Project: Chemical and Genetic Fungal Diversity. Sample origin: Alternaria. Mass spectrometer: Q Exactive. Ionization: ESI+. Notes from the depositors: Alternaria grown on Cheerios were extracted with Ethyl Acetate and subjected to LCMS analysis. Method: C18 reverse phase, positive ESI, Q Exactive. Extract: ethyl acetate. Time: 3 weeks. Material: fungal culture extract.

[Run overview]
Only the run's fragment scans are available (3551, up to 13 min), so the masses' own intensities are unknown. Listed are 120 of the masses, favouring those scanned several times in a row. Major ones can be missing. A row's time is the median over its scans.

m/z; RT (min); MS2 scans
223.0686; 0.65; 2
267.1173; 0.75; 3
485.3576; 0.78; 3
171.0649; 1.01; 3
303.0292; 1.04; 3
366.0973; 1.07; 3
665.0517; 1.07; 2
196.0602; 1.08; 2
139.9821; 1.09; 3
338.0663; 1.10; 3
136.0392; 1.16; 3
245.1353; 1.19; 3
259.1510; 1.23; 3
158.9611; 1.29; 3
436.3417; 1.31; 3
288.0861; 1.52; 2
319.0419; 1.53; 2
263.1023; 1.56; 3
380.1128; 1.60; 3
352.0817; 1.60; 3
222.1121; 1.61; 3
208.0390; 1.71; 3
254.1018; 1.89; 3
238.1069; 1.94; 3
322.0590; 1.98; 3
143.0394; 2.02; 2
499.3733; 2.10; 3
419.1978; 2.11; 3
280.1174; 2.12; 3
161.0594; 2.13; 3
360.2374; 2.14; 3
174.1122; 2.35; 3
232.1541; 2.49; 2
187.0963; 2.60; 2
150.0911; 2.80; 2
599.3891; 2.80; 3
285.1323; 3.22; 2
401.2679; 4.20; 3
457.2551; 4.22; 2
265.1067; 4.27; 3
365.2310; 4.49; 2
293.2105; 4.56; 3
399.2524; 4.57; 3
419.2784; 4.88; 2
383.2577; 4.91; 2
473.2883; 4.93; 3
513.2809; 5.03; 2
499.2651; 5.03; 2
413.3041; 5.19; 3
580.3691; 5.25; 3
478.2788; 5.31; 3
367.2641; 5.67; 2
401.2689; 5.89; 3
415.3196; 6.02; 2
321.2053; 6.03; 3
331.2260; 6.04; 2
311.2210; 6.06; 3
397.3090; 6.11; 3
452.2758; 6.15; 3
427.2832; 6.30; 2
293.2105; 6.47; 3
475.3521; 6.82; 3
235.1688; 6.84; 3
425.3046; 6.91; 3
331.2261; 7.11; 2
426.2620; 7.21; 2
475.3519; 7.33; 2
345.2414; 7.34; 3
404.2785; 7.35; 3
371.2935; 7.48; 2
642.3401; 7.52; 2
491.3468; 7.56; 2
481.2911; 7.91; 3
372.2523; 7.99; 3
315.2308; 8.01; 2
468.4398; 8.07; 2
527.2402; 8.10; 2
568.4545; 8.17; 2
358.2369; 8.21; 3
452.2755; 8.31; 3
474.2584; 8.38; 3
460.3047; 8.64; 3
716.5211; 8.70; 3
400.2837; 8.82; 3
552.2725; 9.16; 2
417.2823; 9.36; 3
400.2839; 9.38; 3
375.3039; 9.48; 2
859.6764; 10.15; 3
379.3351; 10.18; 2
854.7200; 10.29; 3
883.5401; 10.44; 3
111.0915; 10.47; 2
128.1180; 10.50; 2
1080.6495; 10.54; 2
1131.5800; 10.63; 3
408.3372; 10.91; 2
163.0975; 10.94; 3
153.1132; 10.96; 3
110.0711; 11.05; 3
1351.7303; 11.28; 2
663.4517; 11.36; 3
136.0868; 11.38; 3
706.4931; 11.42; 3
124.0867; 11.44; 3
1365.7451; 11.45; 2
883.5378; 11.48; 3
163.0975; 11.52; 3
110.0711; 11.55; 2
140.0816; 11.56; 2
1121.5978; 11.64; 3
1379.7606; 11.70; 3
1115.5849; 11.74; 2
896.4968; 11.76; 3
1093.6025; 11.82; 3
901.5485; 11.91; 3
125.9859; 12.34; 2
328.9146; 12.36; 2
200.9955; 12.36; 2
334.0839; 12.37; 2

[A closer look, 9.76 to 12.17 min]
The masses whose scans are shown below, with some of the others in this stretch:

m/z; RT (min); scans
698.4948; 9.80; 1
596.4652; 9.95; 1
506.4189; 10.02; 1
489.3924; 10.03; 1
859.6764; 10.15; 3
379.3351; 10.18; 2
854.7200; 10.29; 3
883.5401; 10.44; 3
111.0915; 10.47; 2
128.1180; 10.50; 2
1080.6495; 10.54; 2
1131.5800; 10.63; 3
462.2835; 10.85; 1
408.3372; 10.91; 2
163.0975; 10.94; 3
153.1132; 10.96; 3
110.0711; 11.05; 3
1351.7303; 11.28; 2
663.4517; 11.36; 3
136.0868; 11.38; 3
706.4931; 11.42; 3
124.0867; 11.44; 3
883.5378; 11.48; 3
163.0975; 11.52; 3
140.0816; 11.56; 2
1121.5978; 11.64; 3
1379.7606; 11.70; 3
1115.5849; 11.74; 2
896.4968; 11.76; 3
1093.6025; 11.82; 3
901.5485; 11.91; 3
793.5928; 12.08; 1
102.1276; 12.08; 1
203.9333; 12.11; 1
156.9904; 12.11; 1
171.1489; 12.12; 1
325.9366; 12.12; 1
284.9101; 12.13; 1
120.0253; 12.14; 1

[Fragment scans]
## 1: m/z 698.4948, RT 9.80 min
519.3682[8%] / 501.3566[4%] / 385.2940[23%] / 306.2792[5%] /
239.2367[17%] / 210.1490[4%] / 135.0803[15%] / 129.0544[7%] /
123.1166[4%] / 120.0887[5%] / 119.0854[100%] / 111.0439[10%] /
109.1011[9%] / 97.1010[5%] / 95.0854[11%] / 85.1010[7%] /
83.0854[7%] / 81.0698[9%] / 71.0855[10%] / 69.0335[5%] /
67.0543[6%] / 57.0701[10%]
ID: By mass alone: 135.0803 C9H11O+, 129.0544 C6H9O3+, 119.0854 C9H11+, 111.0439 C6H7O2+, 109.1011 C8H13+, 97.1010 C7H13+, 95.0854 C7H11+, 85.1010 C6H13+, 83.0854 C6H11+, 81.0698 C6H9+, 71.0855 C5H11+, 69.0335 C4H5O+, 67.0543 C5H7+, 57.0701 C4H9+. Formula: undetermined. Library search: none.

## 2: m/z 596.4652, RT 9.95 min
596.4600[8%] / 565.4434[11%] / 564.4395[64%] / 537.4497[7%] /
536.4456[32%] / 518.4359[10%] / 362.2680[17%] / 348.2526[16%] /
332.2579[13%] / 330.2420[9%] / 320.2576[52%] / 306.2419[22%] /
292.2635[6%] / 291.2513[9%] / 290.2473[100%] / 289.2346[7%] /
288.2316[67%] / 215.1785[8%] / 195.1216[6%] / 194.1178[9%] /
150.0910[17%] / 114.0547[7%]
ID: Tentative composition C38H62NO4+.
Peak assignments: 596.4600: C38H62NO4+ (precursor); 564.4395: C37H58NO3+ loss of CH4O; 536.4456: C36H58NO2+ loss of C2H4O2; 518.4359: C36H56NO+ loss of C2H6O3; 362.2680: C22H36NO3+; 348.2526: C21H34NO3+; 332.2579: C21H34NO2+; 330.2420: C21H32NO2+; 320.2576: C20H34NO2+; 306.2419: C19H32NO2+; 292.2635: C19H34NO+; 290.2473: C19H32NO+; 288.2316: C19H30NO+; 215.1785: C16H23+; 194.1178: C11H16NO2+; 150.0910: C9H12NO+; 114.0547: C5H8NO2+

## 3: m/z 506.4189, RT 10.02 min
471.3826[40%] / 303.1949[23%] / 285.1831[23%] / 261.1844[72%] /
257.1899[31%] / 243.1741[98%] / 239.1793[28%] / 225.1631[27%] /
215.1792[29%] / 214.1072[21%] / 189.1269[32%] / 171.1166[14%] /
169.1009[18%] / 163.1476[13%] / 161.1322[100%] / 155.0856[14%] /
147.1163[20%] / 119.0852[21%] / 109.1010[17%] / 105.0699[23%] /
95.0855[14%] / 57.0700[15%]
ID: Tentative composition C31H56NO4+.
Peak assignments: 471.3826: C31H51O3+ loss of H2O + NH3; 261.1844: C17H25O2+; 257.1899: C18H25O+; 243.1741: C17H23O+; 239.1793: C18H23+; 225.1631: C17H21+; 215.1792: C16H23+; 214.1072: C10H16NO4+; 189.1269: C13H17O+; 171.1166: C13H15+; 169.1009: C13H13+; 163.1476: C12H19+; 161.1322: C12H17+; 155.0856: C12H11+; 147.1163: C11H15+; 119.0852: C9H11+; 109.1010: C8H13+; 105.0699: C8H9+; 95.0855: C7H11+; 57.0700: C4H9+

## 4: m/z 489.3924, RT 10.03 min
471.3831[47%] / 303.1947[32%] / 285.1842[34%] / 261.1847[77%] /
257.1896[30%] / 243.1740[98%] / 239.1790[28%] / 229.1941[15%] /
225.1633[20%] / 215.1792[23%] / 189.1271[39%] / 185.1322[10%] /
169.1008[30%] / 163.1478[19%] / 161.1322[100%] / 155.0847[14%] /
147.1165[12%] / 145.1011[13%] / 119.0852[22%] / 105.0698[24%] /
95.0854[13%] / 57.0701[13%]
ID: Tentative composition C31H53O4+.
Peak assignments: 471.3831: C31H51O3+ loss of H2O; 303.1947: C19H27O3+ loss of C12H26O; 261.1847: C17H25O2+; 257.1896: C18H25O+; 243.1740: C17H23O+; 239.1790: C18H23+; 229.1941: C17H25+; 225.1633: C17H21+; 215.1792: C16H23+; 189.1271: C13H17O+; 185.1322: C14H17+; 169.1008: C13H13+; 163.1478: C12H19+; 161.1322: C12H17+; 155.0847: C12H11+; 147.1165: C11H15+; 145.1011: C11H13+; 119.0852: C9H11+; 105.0698: C8H9+; 95.0854: C7H11+; 57.0701: C4H9+

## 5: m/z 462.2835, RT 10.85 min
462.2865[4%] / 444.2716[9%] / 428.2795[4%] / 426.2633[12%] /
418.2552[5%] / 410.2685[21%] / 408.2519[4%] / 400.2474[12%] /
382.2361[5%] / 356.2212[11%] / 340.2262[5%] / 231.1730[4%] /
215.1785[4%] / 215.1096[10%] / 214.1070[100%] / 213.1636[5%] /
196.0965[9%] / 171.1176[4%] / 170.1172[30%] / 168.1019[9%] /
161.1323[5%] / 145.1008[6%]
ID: The ion is C26H40NO6+.
Peak assignments: 462.2865: C26H40NO6+ (precursor); 426.2633: C26H36NO4+ loss of 2 H2O; 408.2519: C26H34NO3+ loss of 3 H2O; 400.2474: C24H34NO4+ loss of C2H6O2; 382.2361: C24H32NO3+; 356.2212: C22H30NO3+ loss of C4H10O3; 340.2262: C22H30NO2+ loss of C4H10O4; 215.1785: C16H23+; 214.1070: C10H16NO4+; 213.1636: C16H21+; 196.0965: C10H14NO3+; 170.1172: C9H16NO2+; 168.1019: C9H14NO2+; 161.1323: C12H17+; 145.1008: C11H13+

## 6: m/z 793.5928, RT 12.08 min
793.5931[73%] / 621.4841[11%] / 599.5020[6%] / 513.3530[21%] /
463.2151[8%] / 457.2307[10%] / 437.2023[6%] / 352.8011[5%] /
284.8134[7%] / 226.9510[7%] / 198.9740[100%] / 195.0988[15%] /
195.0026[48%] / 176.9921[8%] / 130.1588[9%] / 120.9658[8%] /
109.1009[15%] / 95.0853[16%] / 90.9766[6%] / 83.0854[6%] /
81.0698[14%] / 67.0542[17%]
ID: Tentative composition C48H82NaO7+. A better scan would help confirm this.

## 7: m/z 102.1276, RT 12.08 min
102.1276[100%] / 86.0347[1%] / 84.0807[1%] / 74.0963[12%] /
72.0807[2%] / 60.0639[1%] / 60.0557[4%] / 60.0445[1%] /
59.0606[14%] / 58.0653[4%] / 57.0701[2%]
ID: The ion is C6H16N+. Class: Organonitrogen compounds.
Peak assignments: 102.1276: C6H16N+ (precursor); 74.0963: C4H12N+ loss of C2H4; 72.0807: C4H10N+ loss of C2H6; 58.0653: C3H8N+ loss of C3H8; 57.0701: C4H9+ loss of C2H7N

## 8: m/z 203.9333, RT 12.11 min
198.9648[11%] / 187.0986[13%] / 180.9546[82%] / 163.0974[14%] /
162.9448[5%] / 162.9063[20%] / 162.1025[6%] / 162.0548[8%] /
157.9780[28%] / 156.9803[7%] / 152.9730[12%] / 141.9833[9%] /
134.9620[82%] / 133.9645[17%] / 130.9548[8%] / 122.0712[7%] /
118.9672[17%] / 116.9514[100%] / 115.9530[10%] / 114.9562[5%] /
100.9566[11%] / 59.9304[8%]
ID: Formula: undetermined. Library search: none.

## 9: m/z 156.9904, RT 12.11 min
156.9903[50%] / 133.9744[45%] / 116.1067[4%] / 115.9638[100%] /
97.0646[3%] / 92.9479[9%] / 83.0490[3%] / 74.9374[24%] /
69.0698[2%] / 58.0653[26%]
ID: Reads as inorganic or metal-containing ion.

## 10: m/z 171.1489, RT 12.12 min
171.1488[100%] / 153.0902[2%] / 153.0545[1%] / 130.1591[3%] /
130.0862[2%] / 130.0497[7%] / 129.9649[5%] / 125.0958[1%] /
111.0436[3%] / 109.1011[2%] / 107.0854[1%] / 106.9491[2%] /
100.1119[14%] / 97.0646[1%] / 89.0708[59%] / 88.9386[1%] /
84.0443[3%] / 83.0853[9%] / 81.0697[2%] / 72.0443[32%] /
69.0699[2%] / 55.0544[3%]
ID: Tentatively 3-Cyclohexyl-1,1-dimethylurea, CN(C)C(=O)NC1CCCCC1 (C9H18N2O, [M+H]+).
Chance of each structure for C9H18N2O [M+H]+: 3-Cyclohexyl-1,1-dimethylurea, CN(C)C(=O)NC1CCCCC1 63%; not listed 37%
Peak assignments: 171.1488: C9H19N2O+ (precursor); 100.1119: C6H14N+ loss of C3H5NO; 89.0708: C3H9N2O+ loss of C6H10; 84.0443: C4H6NO+ loss of C5H13N; 83.0853: C6H11+ loss of C3H8N2O; 72.0443: C3H6NO+ loss of C6H13N; 55.0544: C4H7+ loss of C5H12N2O

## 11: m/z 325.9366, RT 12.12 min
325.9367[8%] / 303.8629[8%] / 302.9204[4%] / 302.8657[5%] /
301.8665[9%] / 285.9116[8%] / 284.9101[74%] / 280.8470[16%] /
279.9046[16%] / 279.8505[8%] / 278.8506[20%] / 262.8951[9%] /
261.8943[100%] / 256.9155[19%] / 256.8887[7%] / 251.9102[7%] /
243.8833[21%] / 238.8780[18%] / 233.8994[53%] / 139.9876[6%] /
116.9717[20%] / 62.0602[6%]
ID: Reads as inorganic or metal-containing ion.

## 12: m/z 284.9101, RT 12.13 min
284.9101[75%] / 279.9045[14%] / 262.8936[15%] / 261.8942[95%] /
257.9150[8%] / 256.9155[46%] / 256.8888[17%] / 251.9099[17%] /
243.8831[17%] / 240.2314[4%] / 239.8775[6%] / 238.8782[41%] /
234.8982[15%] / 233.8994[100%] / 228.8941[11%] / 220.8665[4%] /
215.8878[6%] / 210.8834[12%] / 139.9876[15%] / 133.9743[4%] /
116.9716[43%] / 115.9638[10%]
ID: Reads as inorganic or metal-containing ion.

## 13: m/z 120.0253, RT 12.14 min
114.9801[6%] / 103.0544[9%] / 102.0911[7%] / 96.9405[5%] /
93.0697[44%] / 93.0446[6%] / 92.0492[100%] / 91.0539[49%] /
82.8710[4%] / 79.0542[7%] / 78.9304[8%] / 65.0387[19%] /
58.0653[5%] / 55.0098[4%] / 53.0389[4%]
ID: Formula: undetermined. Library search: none.

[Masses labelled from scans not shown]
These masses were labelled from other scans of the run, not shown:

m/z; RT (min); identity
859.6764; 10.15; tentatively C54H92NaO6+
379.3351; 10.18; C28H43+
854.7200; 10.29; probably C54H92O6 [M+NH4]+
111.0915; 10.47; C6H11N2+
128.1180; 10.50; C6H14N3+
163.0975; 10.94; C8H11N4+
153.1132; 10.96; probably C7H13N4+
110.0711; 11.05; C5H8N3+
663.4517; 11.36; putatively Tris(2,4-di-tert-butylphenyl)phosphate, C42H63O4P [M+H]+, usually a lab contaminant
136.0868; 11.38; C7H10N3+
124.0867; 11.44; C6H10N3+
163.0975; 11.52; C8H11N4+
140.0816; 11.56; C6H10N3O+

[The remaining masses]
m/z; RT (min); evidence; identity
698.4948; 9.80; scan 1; not assigned
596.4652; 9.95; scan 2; tentatively C38H62NO4+
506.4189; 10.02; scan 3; tentatively C31H56NO4+
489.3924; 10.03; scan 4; tentatively C31H53O4+
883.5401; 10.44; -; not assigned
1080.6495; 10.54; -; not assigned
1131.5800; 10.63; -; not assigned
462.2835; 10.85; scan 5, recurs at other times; C26H40NO6+ (perhaps background, or a peak's tail)
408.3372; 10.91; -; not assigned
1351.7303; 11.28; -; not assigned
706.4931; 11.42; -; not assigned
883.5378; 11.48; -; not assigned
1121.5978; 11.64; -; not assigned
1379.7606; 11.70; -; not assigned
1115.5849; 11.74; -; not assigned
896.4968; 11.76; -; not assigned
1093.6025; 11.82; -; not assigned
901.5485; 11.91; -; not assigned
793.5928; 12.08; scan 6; tentatively C48H82NaO7+
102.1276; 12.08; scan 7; C6H16N+
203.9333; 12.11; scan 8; not assigned
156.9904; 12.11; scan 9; probably an inorganic or metal-containing ion
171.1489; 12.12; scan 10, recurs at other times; tentatively 3-Cyclohexyl-1,1-dimethylurea, C9H18N2O [M+H]+ (perhaps background, or a peak's tail)
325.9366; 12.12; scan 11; probably an inorganic or metal-containing ion
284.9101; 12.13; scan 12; probably an inorganic or metal-containing ion
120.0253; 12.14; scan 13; not assigned